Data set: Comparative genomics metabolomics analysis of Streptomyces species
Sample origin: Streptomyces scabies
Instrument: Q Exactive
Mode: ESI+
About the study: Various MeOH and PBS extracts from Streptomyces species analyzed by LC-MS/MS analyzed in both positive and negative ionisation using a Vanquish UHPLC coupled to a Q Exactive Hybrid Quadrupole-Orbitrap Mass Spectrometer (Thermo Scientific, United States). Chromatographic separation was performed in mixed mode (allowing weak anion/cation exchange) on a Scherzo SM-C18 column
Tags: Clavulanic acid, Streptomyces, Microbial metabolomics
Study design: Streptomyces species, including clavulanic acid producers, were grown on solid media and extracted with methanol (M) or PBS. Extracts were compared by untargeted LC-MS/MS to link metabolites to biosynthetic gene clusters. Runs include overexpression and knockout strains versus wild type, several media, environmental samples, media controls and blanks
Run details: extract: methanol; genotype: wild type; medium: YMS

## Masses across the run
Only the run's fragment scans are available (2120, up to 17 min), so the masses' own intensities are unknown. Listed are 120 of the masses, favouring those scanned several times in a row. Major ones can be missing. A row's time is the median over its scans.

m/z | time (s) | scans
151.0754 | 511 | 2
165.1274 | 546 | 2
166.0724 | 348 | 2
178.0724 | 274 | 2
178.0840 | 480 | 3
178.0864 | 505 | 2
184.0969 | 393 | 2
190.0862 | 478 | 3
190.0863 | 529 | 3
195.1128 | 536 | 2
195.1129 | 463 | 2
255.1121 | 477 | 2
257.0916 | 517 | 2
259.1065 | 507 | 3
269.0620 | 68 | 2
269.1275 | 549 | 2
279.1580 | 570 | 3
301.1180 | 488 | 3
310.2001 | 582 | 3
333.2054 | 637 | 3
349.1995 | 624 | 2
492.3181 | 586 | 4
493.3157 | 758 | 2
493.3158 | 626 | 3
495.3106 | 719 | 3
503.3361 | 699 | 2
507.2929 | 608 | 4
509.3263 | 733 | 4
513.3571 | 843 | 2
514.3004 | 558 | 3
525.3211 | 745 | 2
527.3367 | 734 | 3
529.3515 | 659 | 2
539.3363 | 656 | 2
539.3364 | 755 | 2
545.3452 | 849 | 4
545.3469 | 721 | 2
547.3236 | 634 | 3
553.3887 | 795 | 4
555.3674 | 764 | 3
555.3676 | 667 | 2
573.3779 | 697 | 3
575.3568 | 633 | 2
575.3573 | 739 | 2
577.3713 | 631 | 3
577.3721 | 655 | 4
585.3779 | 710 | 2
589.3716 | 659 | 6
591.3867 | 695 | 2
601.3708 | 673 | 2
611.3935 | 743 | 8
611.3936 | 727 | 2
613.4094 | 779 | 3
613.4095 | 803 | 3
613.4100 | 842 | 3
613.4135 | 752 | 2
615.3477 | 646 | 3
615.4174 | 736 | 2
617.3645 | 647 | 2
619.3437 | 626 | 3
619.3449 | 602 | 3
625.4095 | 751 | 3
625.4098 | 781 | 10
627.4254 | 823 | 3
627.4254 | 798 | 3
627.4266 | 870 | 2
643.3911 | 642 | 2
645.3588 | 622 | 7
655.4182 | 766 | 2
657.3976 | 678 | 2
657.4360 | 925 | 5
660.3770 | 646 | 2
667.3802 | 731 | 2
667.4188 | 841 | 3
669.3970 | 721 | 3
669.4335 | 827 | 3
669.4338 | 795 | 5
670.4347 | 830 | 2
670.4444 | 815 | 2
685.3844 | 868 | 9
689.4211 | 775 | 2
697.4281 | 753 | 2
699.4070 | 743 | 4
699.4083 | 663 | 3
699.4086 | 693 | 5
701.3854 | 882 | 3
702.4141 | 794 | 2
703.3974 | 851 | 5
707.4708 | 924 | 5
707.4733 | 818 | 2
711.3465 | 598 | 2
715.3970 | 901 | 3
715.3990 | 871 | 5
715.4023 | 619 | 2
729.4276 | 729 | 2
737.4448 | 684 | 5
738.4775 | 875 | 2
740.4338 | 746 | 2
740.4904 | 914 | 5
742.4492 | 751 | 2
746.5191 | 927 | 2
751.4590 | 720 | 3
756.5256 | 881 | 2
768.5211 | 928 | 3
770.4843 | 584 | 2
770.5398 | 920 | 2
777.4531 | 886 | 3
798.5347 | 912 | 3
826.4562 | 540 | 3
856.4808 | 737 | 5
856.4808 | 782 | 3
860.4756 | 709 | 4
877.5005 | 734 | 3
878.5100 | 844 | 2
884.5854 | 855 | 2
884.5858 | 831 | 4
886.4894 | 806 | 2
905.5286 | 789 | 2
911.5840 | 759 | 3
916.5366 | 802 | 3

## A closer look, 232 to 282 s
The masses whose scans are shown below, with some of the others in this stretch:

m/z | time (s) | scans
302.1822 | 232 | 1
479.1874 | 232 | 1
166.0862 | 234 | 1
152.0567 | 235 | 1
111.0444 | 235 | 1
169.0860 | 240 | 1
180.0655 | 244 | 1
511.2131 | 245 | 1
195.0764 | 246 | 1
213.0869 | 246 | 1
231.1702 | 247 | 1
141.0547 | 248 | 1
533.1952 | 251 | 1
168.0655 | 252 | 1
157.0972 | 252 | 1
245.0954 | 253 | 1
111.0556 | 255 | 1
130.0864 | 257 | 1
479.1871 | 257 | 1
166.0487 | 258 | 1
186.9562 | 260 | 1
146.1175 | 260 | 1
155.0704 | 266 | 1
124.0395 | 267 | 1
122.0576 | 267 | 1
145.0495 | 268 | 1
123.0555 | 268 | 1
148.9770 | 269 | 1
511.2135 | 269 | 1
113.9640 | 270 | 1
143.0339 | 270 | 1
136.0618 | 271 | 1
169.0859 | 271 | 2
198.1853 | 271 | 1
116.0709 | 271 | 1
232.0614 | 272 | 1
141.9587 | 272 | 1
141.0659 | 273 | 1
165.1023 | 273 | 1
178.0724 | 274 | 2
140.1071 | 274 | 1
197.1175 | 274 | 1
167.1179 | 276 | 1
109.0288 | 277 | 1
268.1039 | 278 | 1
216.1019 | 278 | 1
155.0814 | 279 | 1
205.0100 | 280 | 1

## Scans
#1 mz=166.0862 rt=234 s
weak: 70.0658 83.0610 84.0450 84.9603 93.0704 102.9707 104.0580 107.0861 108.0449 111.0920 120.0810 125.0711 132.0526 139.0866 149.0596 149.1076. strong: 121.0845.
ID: Ion C9H12NO2+, likely [M+H]+ of C9H11NO2; structure open. Much of the strong signal is not assigned to this ion.

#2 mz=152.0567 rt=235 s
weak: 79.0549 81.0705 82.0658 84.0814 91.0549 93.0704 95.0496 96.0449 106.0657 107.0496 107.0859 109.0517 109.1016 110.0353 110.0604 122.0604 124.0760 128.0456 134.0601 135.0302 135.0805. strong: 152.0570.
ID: Composition C5H6N5O+; not identified further.

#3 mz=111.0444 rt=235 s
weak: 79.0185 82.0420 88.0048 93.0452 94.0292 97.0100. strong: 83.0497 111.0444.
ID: Best ion formula, uncertain: C6H7O2+.
Ranked candidates for C6H6O2 [M+H]+:
  Catechol, Oc1ccccc1O, p=0.15
  Resorcinol, Oc1cccc(O)c1, p=0.05
  methyl (E)-pent-2-en-4-ynoate, C#CC=CC(=O)OC, p=0.04
  other, p=0.76
Peaks:
  111.0444 = C6H7O2+ (precursor)
  83.0497 = C5H7O+ (loss of CO)
  79.0185 = C5H3O+ (loss of CH4O)

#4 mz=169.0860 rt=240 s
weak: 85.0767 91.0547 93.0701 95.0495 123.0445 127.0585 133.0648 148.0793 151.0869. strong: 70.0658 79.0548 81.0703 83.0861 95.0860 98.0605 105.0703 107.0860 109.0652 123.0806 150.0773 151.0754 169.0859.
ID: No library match. No confident formula. Precursor loses CH2O2 to 123.0806, C2H4O2 to 109.0652, CH2O2 + H2O to 105.0703, C2H2O3 to 95.0860. By mass alone: 123.0806 C8H11O+, 123.0445 C7H7O2+, 109.0652 C7H9O+, 107.0860 C8H11+, 105.0703 C8H9+, 98.0605 C5H8NO+, 95.0860 C7H11+, 95.0495 C6H7O+, 93.0701 C7H9+, 91.0547 C7H7+, 83.0861 C6H11+, 81.0703 C6H9+, 79.0548 C6H7+. Possible markers: 91.0547 (benzyl or tropylium).

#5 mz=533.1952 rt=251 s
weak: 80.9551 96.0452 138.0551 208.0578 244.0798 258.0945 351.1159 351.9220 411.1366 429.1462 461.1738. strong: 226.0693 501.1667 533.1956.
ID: Ion C20H34N2NaO13+, likely [M+Na]+ of C20H34N2O13; structure open. Likely class: Organooxygen compounds.
Ranked candidates for C20H34N2O13 [M+Na]+:
  COC1OC(CO)C(OC2OC(CO)C(O)C(O)C2NC(C)=O)C(OC(C)C(=O)O)C1NC(C)=O (in silico), p=0.18
  other, p=0.82
Peaks:
  533.1956 = C20H34N2NaO13+ (precursor)
  461.1738 = C17H30N2NaO11+ (loss of C3H4O2)
  351.1159 = C14H20N2NaO7+ (loss of C6H14O6)
  258.0945 = C9H17NNaO6+
  244.0798 = C8H15NNaO6+
  226.0693 = C8H13NNaO5+
  208.0578 = C8H11NNaO4+
  138.0551 = C7H8NO2+
  96.0452 = C5H6NO+

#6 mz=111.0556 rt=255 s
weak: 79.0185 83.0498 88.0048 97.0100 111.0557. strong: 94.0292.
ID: Ion C5H7N2O+, likely [M+H]+ of C5H6N2O; structure open.
Peaks:
  111.0557 = C5H7N2O+ (precursor)
  94.0292 = C5H4NO+ (loss of NH3)

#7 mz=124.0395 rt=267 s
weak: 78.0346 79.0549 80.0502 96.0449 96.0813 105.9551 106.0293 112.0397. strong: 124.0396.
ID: Likely nicotinic acid, O=C(O)c1cccnc1 or a close isomer (C6H5NO2, [M+H]+). Likely class: Pyridines and derivatives.
Ranked candidates for C6H5NO2 [M+H]+:
  nicotinic acid, O=C(O)c1cccnc1, p=0.18
  Isonicotinic acid, O=C(O)c1ccncc1, p=0.07
  1,4-dihydrofuro[3,4-b]pyrrol-6-one, O=C1OCc2cc[nH]c21, p=0.03
  other, p=0.72
Peaks:
  124.0396 = C6H6NO2+ (precursor)
  106.0293 = C6H4NO+ (loss of H2O)
  96.0449 = C5H6NO+ (loss of CO)
  80.0502 = C5H6N+ (loss of CO2)
  78.0346 = C5H4N+ (loss of CH2O2)

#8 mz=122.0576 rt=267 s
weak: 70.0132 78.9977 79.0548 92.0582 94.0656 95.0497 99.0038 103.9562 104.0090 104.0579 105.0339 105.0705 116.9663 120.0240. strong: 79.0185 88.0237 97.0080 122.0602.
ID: Best ion formula, uncertain: C7H8NO+.
Peaks:
  122.0602 = C7H8NO+ (precursor)
  105.0339 = C7H5O+ (loss of NH3)
  94.0656 = C6H8N+ (loss of CO)
  79.0548 = C6H7+ (loss of HNCO)
  79.0185 = C5H3O+ (loss of C2H5N)

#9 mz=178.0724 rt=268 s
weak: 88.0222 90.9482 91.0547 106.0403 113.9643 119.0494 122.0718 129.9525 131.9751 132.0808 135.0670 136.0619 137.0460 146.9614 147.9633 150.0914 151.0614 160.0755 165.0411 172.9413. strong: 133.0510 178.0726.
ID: Ion C7H8N5O+, likely [M+H]+ of C7H7N5O; structure open. This scan alone may not settle the call.
Peaks:
  178.0726 = C7H8N5O+ (precursor)
  151.0614 = C6H7N4O+ (loss of HCN)
  137.0460 = C5H5N4O+ (loss of C2H3N)
  136.0619 = C5H6N5+ (loss of C2H2O)
  135.0670 = C6H7N4+ (loss of HNCO)
  133.0510 = C6H5N4+ (loss of CH3NO)
  122.0718 = C6H8N3+ (loss of CN2O)
  106.0403 = C5H4N3+ (loss of C2H4N2O)

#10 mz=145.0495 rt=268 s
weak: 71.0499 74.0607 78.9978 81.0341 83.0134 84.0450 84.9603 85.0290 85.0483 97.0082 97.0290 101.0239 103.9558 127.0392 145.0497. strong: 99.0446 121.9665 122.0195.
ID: Composition C6H9O4+; not identified further. Much of the strong signal is not assigned to this ion.

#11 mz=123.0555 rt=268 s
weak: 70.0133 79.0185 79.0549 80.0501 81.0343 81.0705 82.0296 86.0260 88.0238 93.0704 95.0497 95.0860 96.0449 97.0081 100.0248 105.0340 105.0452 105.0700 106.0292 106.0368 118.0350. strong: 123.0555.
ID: Ion C6H7N2O+, likely [M+H]+ of C6H6N2O; structure open.

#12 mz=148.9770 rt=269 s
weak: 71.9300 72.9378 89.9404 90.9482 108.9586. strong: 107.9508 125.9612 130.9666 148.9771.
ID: Likely inorganic or metal-containing ion.

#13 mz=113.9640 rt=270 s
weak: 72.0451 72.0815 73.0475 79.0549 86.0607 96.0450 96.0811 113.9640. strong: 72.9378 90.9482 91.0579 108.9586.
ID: Reads as iron adduct ion (FeC2H4NO+).

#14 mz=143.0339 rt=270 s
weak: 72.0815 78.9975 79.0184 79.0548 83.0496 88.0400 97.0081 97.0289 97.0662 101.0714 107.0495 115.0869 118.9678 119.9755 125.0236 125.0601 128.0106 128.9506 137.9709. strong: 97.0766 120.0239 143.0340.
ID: Ion C6H7O4+, likely [M+H]+ of C6H6O4; structure open.

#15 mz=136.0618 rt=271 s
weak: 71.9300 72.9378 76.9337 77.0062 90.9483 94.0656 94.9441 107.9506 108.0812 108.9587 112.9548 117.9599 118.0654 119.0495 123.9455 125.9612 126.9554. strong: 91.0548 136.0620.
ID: Best ion formula, uncertain: C5H6N5+.

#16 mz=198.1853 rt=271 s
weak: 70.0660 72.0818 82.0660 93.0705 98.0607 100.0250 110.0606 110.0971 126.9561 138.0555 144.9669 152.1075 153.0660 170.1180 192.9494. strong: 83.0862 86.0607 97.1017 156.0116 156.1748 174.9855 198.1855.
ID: Ion C12H24NO+, likely [M+H]+ of C12H23NO; structure open. This scan alone may not settle the call.
Peaks:
  198.1855 = C12H24NO+ (precursor)
  156.1748 = C10H22N+ (loss of C2H2O)
  110.0971 = C7H12N+ (loss of C5H12O)
  98.0607 = C5H8NO+ (loss of C7H16)
  97.1017 = C7H13+ (loss of C5H11NO)
  93.0705 = C7H9+
  86.0607 = C4H8NO+ (loss of C8H16)
  83.0862 = C6H11+ (loss of C6H13NO)
  82.0660 = C5H8N+ (loss of C7H16O)
  72.0818 = C4H10N+ (loss of C8H14O)
  70.0660 = C4H8N+ (loss of C8H16O)

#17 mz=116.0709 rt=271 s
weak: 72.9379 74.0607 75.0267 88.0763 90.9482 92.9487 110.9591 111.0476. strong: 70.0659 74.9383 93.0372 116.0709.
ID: [M+H]+ of C5H9NO2, probably Proline, O=C(O)C1CCCN1. Much of the strong signal is not assigned to this ion.

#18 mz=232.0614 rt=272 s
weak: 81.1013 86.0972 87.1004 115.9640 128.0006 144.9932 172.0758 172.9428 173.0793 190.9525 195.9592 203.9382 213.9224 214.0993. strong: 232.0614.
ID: Ion C7H15NNaO4S+, likely [M+Na]+ of C7H15NO4S; structure open.
Peaks:
  232.0614 = C7H15NNaO4S+ (precursor)
  173.0793 = C6H14NaO4+ (loss of CHNS)
  144.9932 = C3H6NaO3S+ (loss of C4H9NO)
  128.0006 = CH6NO4S+ (loss of C6H9Na)
  86.0972 = C5H12N+ (loss of C2H3NaO4S)

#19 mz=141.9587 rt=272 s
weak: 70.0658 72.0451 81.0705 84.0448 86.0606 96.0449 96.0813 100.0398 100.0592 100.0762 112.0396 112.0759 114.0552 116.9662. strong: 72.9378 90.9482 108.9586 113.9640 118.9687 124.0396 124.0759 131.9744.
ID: Likely inorganic or metal-containing ion.

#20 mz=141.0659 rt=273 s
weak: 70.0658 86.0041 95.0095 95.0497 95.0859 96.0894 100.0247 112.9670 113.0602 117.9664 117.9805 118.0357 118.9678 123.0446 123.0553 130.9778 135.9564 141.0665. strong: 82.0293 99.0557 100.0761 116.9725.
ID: Ion C6H9N2O2+, likely [M+H]+ of C6H8N2O2; structure open.
Peaks:
  141.0665 = C6H9N2O2+ (precursor)
  123.0553 = C6H7N2O+ (loss of H2O)
  99.0557 = C4H7N2O+ (loss of C2H2O)
  82.0293 = C4H4NO+ (loss of C2H5NO)

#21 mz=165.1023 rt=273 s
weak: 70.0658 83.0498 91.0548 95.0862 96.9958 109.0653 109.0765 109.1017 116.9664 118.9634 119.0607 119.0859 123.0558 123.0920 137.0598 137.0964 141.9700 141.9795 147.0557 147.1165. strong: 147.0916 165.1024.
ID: Composition C9H13N2O+; not identified further.
Peaks:
  165.1024 = C9H13N2O+ (precursor)
  147.0916 = C9H11N2+ (loss of H2O)
  123.0920 = C7H11N2+ (loss of C2H2O)
  123.0558 = C6H7N2O+ (loss of C3H6)
  119.0607 = C7H7N2+ (loss of C2H6O)
  109.1017 = C8H13+ (loss of CN2O)
  109.0765 = C6H9N2+ (loss of C3H4O)
  109.0653 = C7H9O+ (loss of C2H4N2)
  95.0862 = C7H11+ (loss of C2H2N2O)
  91.0548 = C7H7+ (loss of C2H6N2O)
  83.0498 = C5H7O+ (loss of C4H6N2)
  70.0658 = C4H8N+ (loss of C5H5NO)

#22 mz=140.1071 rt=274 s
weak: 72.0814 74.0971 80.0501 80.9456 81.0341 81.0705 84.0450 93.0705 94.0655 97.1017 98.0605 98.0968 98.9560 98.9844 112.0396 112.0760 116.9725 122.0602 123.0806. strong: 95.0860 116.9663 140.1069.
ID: Composition C8H14NO+; not identified further.

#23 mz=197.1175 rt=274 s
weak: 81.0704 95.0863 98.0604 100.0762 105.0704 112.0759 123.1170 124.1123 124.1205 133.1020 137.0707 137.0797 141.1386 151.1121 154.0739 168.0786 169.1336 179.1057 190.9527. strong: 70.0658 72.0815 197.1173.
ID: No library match. No confident formula. Precursor loses CH2O2 to 151.1121. By mass alone: 151.1121 C10H15O+, 124.1123 C8H14N+, 123.1170 C9H15+, 105.0704 C8H9+, 81.0704 C6H9+.

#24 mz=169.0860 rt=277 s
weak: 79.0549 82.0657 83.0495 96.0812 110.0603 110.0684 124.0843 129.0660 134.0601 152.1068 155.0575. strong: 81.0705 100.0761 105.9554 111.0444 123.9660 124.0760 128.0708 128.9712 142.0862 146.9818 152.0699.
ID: Composition C9H13O3+; not identified further. This ion alone may not settle the call. Much of the strong signal is not assigned to this ion.

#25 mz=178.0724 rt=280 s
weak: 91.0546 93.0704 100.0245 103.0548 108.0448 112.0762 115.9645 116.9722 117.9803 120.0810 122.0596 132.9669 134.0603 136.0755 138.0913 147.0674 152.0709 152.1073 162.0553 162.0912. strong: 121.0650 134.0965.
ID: Composition C7H8N5O+; not identified further. This scan alone may not settle the call. Much of the strong signal is not assigned to this ion.

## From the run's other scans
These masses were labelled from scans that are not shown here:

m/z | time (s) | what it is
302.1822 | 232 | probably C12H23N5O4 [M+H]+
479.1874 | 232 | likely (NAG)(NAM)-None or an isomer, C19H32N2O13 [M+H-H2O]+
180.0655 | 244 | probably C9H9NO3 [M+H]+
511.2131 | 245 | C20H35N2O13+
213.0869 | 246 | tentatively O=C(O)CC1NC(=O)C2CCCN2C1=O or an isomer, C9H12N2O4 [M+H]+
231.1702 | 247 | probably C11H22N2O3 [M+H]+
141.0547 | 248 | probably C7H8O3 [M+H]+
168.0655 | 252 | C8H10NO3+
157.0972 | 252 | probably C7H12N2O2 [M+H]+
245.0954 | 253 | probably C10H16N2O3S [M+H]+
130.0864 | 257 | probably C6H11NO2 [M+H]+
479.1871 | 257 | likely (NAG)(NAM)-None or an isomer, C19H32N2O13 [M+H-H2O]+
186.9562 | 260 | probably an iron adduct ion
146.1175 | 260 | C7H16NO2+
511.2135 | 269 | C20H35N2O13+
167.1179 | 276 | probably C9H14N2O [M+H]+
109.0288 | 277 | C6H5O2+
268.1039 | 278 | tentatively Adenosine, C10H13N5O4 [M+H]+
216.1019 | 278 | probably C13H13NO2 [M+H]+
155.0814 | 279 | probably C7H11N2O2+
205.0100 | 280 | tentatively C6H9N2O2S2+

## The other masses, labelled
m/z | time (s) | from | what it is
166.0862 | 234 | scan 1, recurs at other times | probably C9H11NO2 [M+H]+ (the spectrum may be mixed) (perhaps background, or a peak's tail)
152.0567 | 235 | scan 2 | probably C5H6N5O+
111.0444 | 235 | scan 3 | tentatively C6H7O2+
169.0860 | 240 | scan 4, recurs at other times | unlabelled (perhaps background, or a peak's tail)
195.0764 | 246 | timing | probably [M+H-H2O]+ of the molecule that gives 213.0869 (tentatively O=C(O)CC1NC(=O)C2CCCN2C1=O or an isomer)
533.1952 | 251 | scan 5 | probably C20H34N2O13 [M+Na]+
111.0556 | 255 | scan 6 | probably C5H6N2O [M+H]+
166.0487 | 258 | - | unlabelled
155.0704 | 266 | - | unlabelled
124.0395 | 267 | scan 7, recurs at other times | likely nicotinic acid or an isomer, C6H5NO2 [M+H]+ (perhaps background, or a peak's tail)
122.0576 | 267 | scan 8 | tentatively C7H8NO+
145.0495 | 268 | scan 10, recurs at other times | probably C6H9O4+ (the spectrum may be mixed) (perhaps background, or a peak's tail)
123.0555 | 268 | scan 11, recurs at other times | probably C6H6N2O [M+H]+ (perhaps background, or a peak's tail)
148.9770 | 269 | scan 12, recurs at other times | probably an inorganic or metal-containing ion (perhaps background, or a peak's tail)
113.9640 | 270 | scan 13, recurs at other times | probably an iron adduct ion (perhaps background, or a peak's tail)
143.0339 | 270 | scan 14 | probably C6H6O4 [M+H]+
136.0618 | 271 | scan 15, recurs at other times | tentatively C5H6N5+ (perhaps background, or a peak's tail)
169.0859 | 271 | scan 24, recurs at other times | probably C9H13O3+ (the spectrum may be mixed) (perhaps background, or a peak's tail)
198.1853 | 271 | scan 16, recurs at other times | probably C12H23NO [M+H]+ (perhaps background, or a peak's tail)
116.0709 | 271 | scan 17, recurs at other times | likely Proline, C5H9NO2 [M+H]+ (the spectrum may be mixed) (perhaps background, or a peak's tail)
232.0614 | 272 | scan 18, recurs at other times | probably C7H15NO4S [M+Na]+ (perhaps background, or a peak's tail)
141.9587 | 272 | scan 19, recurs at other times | probably an inorganic or metal-containing ion (perhaps background, or a peak's tail)
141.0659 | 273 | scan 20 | probably C6H8N2O2 [M+H]+
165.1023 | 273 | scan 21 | C9H13N2O+
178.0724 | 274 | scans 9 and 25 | probably C7H7N5O [M+H]+
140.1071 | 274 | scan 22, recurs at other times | probably C8H14NO+ (perhaps background, or a peak's tail)
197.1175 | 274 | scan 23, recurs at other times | unlabelled (perhaps background, or a peak's tail)

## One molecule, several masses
- At 246 s, 2 masses probably come from one molecule, tentatively O=C(O)CC1NC(=O)C2CCCN2C1=O or an isomer (C9H12N2O4): 213.0869 [M+H]+ and 195.0764 [M+H-H2O]+.